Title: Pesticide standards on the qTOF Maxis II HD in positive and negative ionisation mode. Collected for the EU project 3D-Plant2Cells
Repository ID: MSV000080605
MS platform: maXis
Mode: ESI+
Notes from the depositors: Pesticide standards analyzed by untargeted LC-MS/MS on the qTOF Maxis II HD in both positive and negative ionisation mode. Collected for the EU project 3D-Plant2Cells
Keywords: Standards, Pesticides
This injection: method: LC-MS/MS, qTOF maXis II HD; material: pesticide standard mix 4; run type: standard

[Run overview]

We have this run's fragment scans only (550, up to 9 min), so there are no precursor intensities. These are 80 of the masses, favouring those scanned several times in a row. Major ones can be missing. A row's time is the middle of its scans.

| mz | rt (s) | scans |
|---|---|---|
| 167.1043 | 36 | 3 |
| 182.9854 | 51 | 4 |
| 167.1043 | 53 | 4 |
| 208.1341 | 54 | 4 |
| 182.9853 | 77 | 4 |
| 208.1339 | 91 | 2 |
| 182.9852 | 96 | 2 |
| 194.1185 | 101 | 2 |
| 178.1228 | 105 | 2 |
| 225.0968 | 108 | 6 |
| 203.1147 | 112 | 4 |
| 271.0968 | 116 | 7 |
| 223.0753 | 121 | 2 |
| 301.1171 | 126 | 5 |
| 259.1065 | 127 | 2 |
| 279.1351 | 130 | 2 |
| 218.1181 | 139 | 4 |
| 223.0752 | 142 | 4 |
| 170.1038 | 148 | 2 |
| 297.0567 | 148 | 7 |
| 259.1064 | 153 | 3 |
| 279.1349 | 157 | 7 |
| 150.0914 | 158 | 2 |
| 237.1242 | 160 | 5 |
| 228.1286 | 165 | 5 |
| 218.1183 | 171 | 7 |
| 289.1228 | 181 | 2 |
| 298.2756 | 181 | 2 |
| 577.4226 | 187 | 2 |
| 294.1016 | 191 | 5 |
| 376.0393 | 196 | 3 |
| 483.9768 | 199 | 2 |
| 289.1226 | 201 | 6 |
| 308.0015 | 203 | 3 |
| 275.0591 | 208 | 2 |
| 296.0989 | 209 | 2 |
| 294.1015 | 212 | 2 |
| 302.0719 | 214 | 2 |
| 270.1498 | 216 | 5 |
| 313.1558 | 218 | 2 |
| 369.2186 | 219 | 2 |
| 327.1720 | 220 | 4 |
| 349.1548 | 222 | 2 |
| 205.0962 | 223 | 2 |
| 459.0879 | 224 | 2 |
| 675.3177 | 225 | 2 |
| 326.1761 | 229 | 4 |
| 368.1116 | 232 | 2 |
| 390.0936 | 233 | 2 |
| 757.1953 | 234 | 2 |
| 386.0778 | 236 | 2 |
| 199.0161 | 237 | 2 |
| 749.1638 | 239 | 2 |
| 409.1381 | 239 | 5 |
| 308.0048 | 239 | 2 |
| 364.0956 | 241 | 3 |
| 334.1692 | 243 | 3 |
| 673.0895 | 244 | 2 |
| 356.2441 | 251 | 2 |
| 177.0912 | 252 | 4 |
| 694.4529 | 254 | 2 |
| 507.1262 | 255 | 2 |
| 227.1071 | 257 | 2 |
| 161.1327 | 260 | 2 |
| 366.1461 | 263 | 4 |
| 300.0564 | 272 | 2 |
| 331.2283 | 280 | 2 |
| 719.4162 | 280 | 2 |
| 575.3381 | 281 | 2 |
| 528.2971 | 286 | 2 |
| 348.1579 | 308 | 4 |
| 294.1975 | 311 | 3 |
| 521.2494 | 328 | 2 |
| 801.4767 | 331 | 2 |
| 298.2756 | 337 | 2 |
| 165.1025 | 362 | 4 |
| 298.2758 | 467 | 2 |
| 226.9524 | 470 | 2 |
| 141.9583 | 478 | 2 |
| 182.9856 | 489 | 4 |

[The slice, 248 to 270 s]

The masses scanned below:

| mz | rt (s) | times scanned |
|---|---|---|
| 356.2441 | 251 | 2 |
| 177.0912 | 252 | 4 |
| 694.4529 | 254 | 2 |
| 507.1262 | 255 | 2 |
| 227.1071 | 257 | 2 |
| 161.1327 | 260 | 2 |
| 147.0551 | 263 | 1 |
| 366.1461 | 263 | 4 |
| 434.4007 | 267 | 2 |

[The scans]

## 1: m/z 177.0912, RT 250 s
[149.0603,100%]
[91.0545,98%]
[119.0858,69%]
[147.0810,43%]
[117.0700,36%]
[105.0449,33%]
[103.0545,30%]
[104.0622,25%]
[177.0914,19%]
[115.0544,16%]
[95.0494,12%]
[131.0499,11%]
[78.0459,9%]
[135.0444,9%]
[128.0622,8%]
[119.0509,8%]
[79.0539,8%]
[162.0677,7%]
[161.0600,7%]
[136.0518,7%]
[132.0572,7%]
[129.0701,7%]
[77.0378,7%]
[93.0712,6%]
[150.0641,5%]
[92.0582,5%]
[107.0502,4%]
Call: Composition C11H13O2+; not identified further.
Peaks: 177.0914 precursor | 161.0600 C10H9O2+ (loss of CH4) | 149.0603 C9H9O2+ (loss of C2H4) | 147.0810 C10H11O+ (loss of CH2O) | 135.0444 C8H7O2+ (loss of C3H6) | 131.0499 C9H7O+ (loss of C2H6O) | 129.0701 C10H9+ (loss of CH4O2) | 119.0858 C9H11+ (loss of C2H2O2) | 117.0700 C9H9+ (loss of C2H4O2) | 115.0544 C9H7+ (loss of C2H6O2) | 104.0622 C8H8+• | 103.0545 C8H7+ (loss of C3H6O2) | 95.0494 C6H7O+ (loss of C5H6O) | 91.0545 C7H7+ (loss of C4H6O2) | 79.0539 C6H7+ (loss of C5H6O2) | 77.0378 C6H5+ (loss of C5H8O2)

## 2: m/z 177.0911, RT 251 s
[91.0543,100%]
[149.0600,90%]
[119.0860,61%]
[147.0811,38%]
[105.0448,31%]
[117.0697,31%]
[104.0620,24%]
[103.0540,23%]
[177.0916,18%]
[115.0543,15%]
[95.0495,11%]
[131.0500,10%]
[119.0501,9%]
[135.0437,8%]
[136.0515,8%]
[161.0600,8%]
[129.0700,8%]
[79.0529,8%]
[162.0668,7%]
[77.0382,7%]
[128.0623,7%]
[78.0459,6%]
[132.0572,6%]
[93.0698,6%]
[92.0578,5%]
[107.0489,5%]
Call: Composition C11H13O2+; not identified further.
Peaks: 177.0916 precursor | 161.0600 C10H9O2+ (loss of CH4) | 149.0600 C9H9O2+ (loss of C2H4) | 147.0811 C10H11O+ (loss of CH2O) | 135.0437 C8H7O2+ (loss of C3H6) | 131.0500 C9H7O+ (loss of C2H6O) | 129.0700 C10H9+ (loss of CH4O2) | 119.0860 C9H11+ (loss of C2H2O2) | 119.0501 C8H7O+ (loss of C3H6O) | 117.0697 C9H9+ (loss of C2H4O2) | 115.0543 C9H7+ (loss of C2H6O2) | 104.0620 C8H8+• | 103.0540 C8H7+ (loss of C3H6O2) | 95.0495 C6H7O+ (loss of C5H6O) | 93.0698 C7H9+ (loss of C4H4O2) | 91.0543 C7H7+ (loss of C4H6O2) | 77.0382 C6H5+ (loss of C5H8O2)

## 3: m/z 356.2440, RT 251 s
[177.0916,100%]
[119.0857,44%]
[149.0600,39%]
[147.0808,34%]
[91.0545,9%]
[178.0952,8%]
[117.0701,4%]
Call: Piperonyl butoxide, C19H30O5, [M+NH4]+, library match (level 2). SMILES CCCCOCCOCCOCc1cc2c(cc1CCC)OCO2 A positional isomer or stereoisomer could give the same spectrum. Compound class: Organoheterocyclic compounds / Benzodioxoles.
Peaks: 177.0916 C11H13O2+ | 149.0600 C9H9O2+ | 147.0808 C10H11O+ | 119.0857 C9H11+ | 117.0701 C9H9+ | 91.0545 C7H7+ benzyl/tropylium

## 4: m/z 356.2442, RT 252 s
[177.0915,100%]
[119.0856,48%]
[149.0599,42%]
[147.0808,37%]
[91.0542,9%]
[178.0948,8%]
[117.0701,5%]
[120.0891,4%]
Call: Piperonyl butoxide, C19H30O5, [M+NH4]+, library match (level 2). SMILES CCCCOCCOCCOCc1cc2c(cc1CCC)OCO2 Stereochemistry is not determined. (Organoheterocyclic compounds / Benzodioxoles).
Peaks: 177.0915 C11H13O2+ | 149.0599 C9H9O2+ | 147.0808 C10H11O+ | 119.0856 C9H11+ | 117.0701 C9H9+ | 91.0542 C7H7+ benzyl/tropylium

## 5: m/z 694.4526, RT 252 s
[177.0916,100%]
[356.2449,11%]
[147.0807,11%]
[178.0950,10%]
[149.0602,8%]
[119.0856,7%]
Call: Elutes with scan 3, and the two masses fit one molecule, C19H30O5, as [M+NH4]+ there and [2M+NH4]+ here. Likely Piperonyl butoxide, CCCCOCCOCCOCc1cc2c(cc1CCC)OCO2 (C19H30O5, [2M+NH4]+). This ion alone may not settle the call.
Peaks: 356.2449 C19H34NO5+ | 177.0916 C11H13O2+ | 149.0602 C9H9O2+ | 147.0807 C10H11O+ | 119.0856 C9H11+

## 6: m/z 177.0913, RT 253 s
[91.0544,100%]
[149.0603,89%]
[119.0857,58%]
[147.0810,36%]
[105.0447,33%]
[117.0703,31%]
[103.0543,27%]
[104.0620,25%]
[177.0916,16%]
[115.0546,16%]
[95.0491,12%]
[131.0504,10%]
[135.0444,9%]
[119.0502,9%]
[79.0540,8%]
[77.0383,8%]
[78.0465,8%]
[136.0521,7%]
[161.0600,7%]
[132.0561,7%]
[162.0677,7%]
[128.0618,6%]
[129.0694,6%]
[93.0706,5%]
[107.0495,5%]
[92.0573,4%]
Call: Composition C11H13O2+; not identified further.
Peaks: 177.0916 precursor | 161.0600 C10H9O2+ (loss of CH4) | 149.0603 C9H9O2+ (loss of C2H4) | 147.0810 C10H11O+ (loss of CH2O) | 135.0444 C8H7O2+ (loss of C3H6) | 131.0504 C9H7O+ (loss of C2H6O) | 129.0694 C10H9+ (loss of CH4O2) | 119.0857 C9H11+ (loss of C2H2O2) | 119.0502 C8H7O+ (loss of C3H6O) | 117.0703 C9H9+ (loss of C2H4O2) | 115.0546 C9H7+ (loss of C2H6O2) | 104.0620 C8H8+• | 103.0543 C8H7+ (loss of C3H6O2) | 95.0491 C6H7O+ (loss of C5H6O) | 93.0706 C7H9+ (loss of C4H4O2) | 91.0544 C7H7+ (loss of C4H6O2) | 79.0540 C6H7+ (loss of C5H6O2) | 77.0383 C6H5+ (loss of C5H8O2)

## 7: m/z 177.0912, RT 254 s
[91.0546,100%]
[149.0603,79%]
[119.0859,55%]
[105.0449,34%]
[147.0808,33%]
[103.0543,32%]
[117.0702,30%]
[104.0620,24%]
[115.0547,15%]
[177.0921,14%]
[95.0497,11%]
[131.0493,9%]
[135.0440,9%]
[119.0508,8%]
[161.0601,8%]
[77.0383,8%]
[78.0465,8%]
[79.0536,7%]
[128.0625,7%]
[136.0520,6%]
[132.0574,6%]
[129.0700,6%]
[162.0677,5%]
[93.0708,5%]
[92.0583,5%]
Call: Composition C11H13O2+; not identified further.
Peaks: 177.0921 precursor | 161.0601 C10H9O2+ (loss of CH4) | 149.0603 C9H9O2+ (loss of C2H4) | 147.0808 C10H11O+ (loss of CH2O) | 135.0440 C8H7O2+ (loss of C3H6) | 131.0493 C9H7O+ (loss of C2H6O) | 129.0700 C10H9+ (loss of CH4O2) | 119.0859 C9H11+ (loss of C2H2O2) | 117.0702 C9H9+ (loss of C2H4O2) | 115.0547 C9H7+ (loss of C2H6O2) | 104.0620 C8H8+• | 103.0543 C8H7+ (loss of C3H6O2) | 95.0497 C6H7O+ (loss of C5H6O) | 93.0708 C7H9+ (loss of C4H4O2) | 91.0546 C7H7+ (loss of C4H6O2) | 79.0536 C6H7+ (loss of C5H6O2) | 77.0383 C6H5+ (loss of C5H8O2)

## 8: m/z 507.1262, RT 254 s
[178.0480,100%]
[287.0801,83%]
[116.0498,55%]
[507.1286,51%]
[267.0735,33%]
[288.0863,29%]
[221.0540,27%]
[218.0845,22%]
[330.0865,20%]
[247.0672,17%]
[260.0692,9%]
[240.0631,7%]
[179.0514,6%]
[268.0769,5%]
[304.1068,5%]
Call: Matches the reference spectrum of Metaflumizone. Formula C24H16F6N4O2, ion [M+H]+, structure N#Cc1ccc(CC(=NNC(=O)Nc2ccc(OC(F)(F)F)cc2)c2cccc(C(F)(F)F)c2)cc1. A positional isomer or stereoisomer could give the same spectrum. Belongs to Phenylpropanoids and polyketides > Stilbenes.
Peaks: 507.1286 precursor | 267.0735 C16H9F2N2+ | 260.0692 C15H9F3N+ | 247.0672 C16H8FN2+ | 221.0540 C8H8F3N2O2+ | 218.0845 C15H10N2+• | 178.0480 C7H7F3NO+ | 116.0498 C8H6N+

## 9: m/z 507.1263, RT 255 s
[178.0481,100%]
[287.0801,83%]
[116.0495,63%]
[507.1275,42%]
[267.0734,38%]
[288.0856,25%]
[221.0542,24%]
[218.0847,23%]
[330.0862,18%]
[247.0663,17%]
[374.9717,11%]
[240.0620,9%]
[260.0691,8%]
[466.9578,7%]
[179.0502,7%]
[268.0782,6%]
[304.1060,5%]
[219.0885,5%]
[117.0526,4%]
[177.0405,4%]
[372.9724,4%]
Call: [M+H]+, C24H16F6N4O2, N#Cc1ccc(CC(=NNC(=O)Nc2ccc(OC(F)(F)F)cc2)c2cccc(C(F)(F)F)c2)cc1, Metaflumizone [level 2]. Compound class: Phenylpropanoids and polyketides / Stilbenes.
Peaks: 507.1275 precursor | 304.1060 C16H13F3N3+ | 267.0734 C16H9F2N2+ | 260.0691 C15H9F3N+ | 247.0663 C16H8FN2+ | 240.0620 C15H8F2N+ | 221.0542 C8H8F3N2O2+ | 178.0481 C7H7F3NO+ | 177.0405 C7H5N4O2+ | 116.0495 C8H6N+

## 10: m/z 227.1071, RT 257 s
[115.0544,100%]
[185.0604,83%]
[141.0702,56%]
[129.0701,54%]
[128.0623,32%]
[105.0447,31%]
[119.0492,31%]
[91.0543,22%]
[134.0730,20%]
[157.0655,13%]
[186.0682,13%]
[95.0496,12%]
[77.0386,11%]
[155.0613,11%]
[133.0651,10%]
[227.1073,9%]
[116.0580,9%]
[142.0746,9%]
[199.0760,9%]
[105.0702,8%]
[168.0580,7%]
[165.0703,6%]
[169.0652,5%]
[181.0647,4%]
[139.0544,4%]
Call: Composition C15H15O2+; not identified further.
Peaks: 227.1073 precursor | 199.0760 C13H11O2+ (loss of C2H4) | 186.0682 C12H10O2+• | 185.0604 C12H9O2+ (loss of C3H6) | 181.0647 C13H9O+ (loss of C2H6O) | 169.0652 C12H9O+ (loss of C3H6O) | 165.0703 C13H9+ (loss of C2H6O2) | 157.0655 C11H9O+ (loss of C4H6O) | 141.0702 C11H9+ (loss of C4H6O2) | 139.0544 C11H7+ (loss of C4H8O2) | 134.0730 C9H10O+• | 133.0651 C9H9O+ (loss of C6H6O) | 129.0701 C10H9+ (loss of C5H6O2) | 128.0623 C10H8+• | 119.0492 C8H7O+ (loss of C7H8O) | 115.0544 C9H7+ (loss of C6H8O2) | 105.0702 C8H9+ (loss of C7H6O2) | 95.0496 C6H7O+ (loss of C9H8O) | 91.0543 C7H7+ (loss of C8H8O2) | 77.0386 C6H5+ (loss of C9H10O2)

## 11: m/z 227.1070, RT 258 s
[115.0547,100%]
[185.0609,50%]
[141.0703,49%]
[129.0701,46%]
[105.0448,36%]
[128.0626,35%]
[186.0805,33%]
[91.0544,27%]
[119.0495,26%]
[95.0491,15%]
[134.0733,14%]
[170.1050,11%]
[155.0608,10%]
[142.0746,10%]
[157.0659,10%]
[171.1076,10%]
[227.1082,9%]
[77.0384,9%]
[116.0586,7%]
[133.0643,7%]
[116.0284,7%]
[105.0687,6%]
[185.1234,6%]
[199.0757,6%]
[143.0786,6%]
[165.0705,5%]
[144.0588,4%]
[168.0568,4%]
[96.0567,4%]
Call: Composition C15H15O2+; not identified further.
Peaks: 227.1082 precursor | 199.0757 C13H11O2+ (loss of C2H4) | 185.0609 C12H9O2+ (loss of C3H6) | 165.0705 C13H9+ (loss of C2H6O2) | 157.0659 C11H9O+ (loss of C4H6O) | 141.0703 C11H9+ (loss of C4H6O2) | 134.0733 C9H10O+• | 133.0643 C9H9O+ (loss of C6H6O) | 129.0701 C10H9+ (loss of C5H6O2) | 128.0626 C10H8+• | 119.0495 C8H7O+ (loss of C7H8O) | 115.0547 C9H7+ (loss of C6H8O2) | 95.0491 C6H7O+ (loss of C9H8O) | 91.0544 C7H7+ (loss of C8H8O2) | 77.0384 C6H5+ (loss of C9H10O2)

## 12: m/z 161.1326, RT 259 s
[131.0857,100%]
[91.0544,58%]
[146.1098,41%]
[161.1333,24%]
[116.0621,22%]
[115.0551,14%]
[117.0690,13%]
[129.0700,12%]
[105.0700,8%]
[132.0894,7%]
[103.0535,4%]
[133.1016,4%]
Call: Tentative composition C12H17+.
Peaks: 161.1333 precursor | 146.1098 C11H14+• | 133.1016 C10H13+ (loss of C2H4) | 131.0857 C10H11+ (loss of C2H6) | 105.0700 C8H9+ (loss of C4H8) | 91.0544 C7H7+ (loss of C5H10)

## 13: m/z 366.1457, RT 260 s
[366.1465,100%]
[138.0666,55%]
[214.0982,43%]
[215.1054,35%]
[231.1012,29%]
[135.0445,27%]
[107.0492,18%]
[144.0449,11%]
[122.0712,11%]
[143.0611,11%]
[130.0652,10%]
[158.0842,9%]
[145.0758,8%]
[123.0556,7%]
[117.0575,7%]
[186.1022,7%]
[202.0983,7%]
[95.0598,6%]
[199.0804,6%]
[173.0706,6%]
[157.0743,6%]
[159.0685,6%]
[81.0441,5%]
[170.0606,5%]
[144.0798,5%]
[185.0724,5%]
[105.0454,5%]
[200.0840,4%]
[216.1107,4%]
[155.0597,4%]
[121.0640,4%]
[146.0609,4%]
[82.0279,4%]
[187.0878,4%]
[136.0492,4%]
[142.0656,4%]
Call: Tentatively Cc1nn(C)c(Oc2ccccc2)c1C=NOCc1ccc(C(=O)O)cc1 (C20H19N3O4, [M+H]+).
Chance of each structure for C20H19N3O4 [M+H]+: Cc1nn(C)c(Oc2ccccc2)c1C=NOCc1ccc(C(=O)O)cc1 0.51 | CC(=NOCc1ccc(C(=O)O)cc1)c1c(Oc2ccccc2)n[nH]c1C 0.09 | not listed 0.40
Peaks: 366.1465 precursor | 231.1012 C12H13N3O2+• | 215.1054 C12H13N3O+• | 214.0982 C12H12N3O+ (loss of C8H8O3) | 202.0983 C11H12N3O+ (loss of C9H8O3) | 187.0878 C11H11N2O+ (loss of C9H9NO3) | 186.1022 C11H12N3+ (loss of C9H8O4) | 185.0724 C11H9N2O+ (loss of C9H11NO3) | 173.0706 C10H9N2O+ (loss of C10H11NO3) | 170.0606 C11H8NO+ (loss of C9H12N2O3) | 159.0685 C10H9NO+• | 158.0842 C10H10N2+• | 146.0609 C9H8NO+ | 145.0758 C9H9N2+ | 144.0449 C9H6NO+ | 143.0611 C9H7N2+ | 142.0656 C10H8N+ | 138.0666 C6H8N3O+ | 135.0445 C8H7O2+ | 130.0652 C9H8N+ | 123.0556 C6H7N2O+ | 122.0712 C6H8N3+ | 117.0575 C8H7N+• | 107.0492 C7H7O+ | 105.0454 C6H5N2+ | 95.0598 C5H7N2+ | 81.0441 C4H5N2+

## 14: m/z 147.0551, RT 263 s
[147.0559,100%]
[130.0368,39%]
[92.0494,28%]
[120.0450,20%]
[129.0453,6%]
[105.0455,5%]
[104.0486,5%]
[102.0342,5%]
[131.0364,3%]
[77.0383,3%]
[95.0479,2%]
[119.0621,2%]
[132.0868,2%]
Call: Likely formula C8H6N2O ([M+H]+, ion C8H7N2O+).
Chance of each structure for C8H6N2O [M+H]+: 4-quinazolinol, Oc1ncnc2ccccc12 0.10 | 2H-phthalazin-1-one, O=c1[nH]ncc2ccccc12 0.07 | quinazolin-2-ol, Oc1ncc2ccccc2n1 0.05 | 1H-1,8-naphthyridin-2-one, O=c1ccc2cccnc2[nH]1 0.03 | not listed 0.75
Peaks: 147.0559 precursor | 129.0453 C8H5N2+ (loss of H2O) | 120.0450 C7H6NO+ (loss of HCN) | 105.0455 C6H5N2+ (loss of C2H2O) | 102.0342 C7H4N+ (loss of CH3NO) | 92.0494 C6H6N+ (loss of C2HNO) | 77.0383 C6H5+ (loss of C2H2N2O)

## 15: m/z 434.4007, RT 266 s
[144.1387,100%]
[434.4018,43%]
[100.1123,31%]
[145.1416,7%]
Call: Formula C28H51NO2 ([M+H]+), rings plus double bonds: 4. No structure assigned.
Peaks: 434.4018 precursor | 144.1387 C8H18NO+ | 100.1123 C6H14N+

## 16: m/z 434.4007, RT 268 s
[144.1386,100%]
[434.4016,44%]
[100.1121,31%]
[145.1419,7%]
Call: Ion C28H52NO2+; neutral C28H51NO2, RDBE 4; structure open.
Peaks: 434.4016 precursor | 144.1386 C8H18NO+ | 100.1121 C6H14N+

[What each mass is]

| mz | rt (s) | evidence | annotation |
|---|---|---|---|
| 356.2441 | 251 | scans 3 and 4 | putatively Piperonyl butoxide, C19H30O5 [M+NH4]+ |
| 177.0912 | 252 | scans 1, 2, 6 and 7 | C11H13O2+ |
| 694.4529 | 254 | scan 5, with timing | probably [2M+NH4]+ of the molecule that gives 356.2441 (putatively Piperonyl butoxide) |
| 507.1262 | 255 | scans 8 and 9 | putatively Metaflumizone, C24H16F6N4O2 [M+H]+ |
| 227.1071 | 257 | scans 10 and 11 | C15H15O2+ |
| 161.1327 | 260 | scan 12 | tentatively C12H17+ |
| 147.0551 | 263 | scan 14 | probably C8H6N2O [M+H]+ |
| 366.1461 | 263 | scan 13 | tentatively Cc1nn(C)c(Oc2ccccc2)c1C=NOCc1ccc(C(=O)O)cc1, C20H19N3O4 [M+H]+ |
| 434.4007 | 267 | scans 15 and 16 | probably C28H51NO2 [M+H]+ |

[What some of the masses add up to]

- At 251 s, 2 masses probably come from one molecule, putatively Piperonyl butoxide (C19H30O5): 356.2441 [M+NH4]+ and 694.4529 [2M+NH4]+.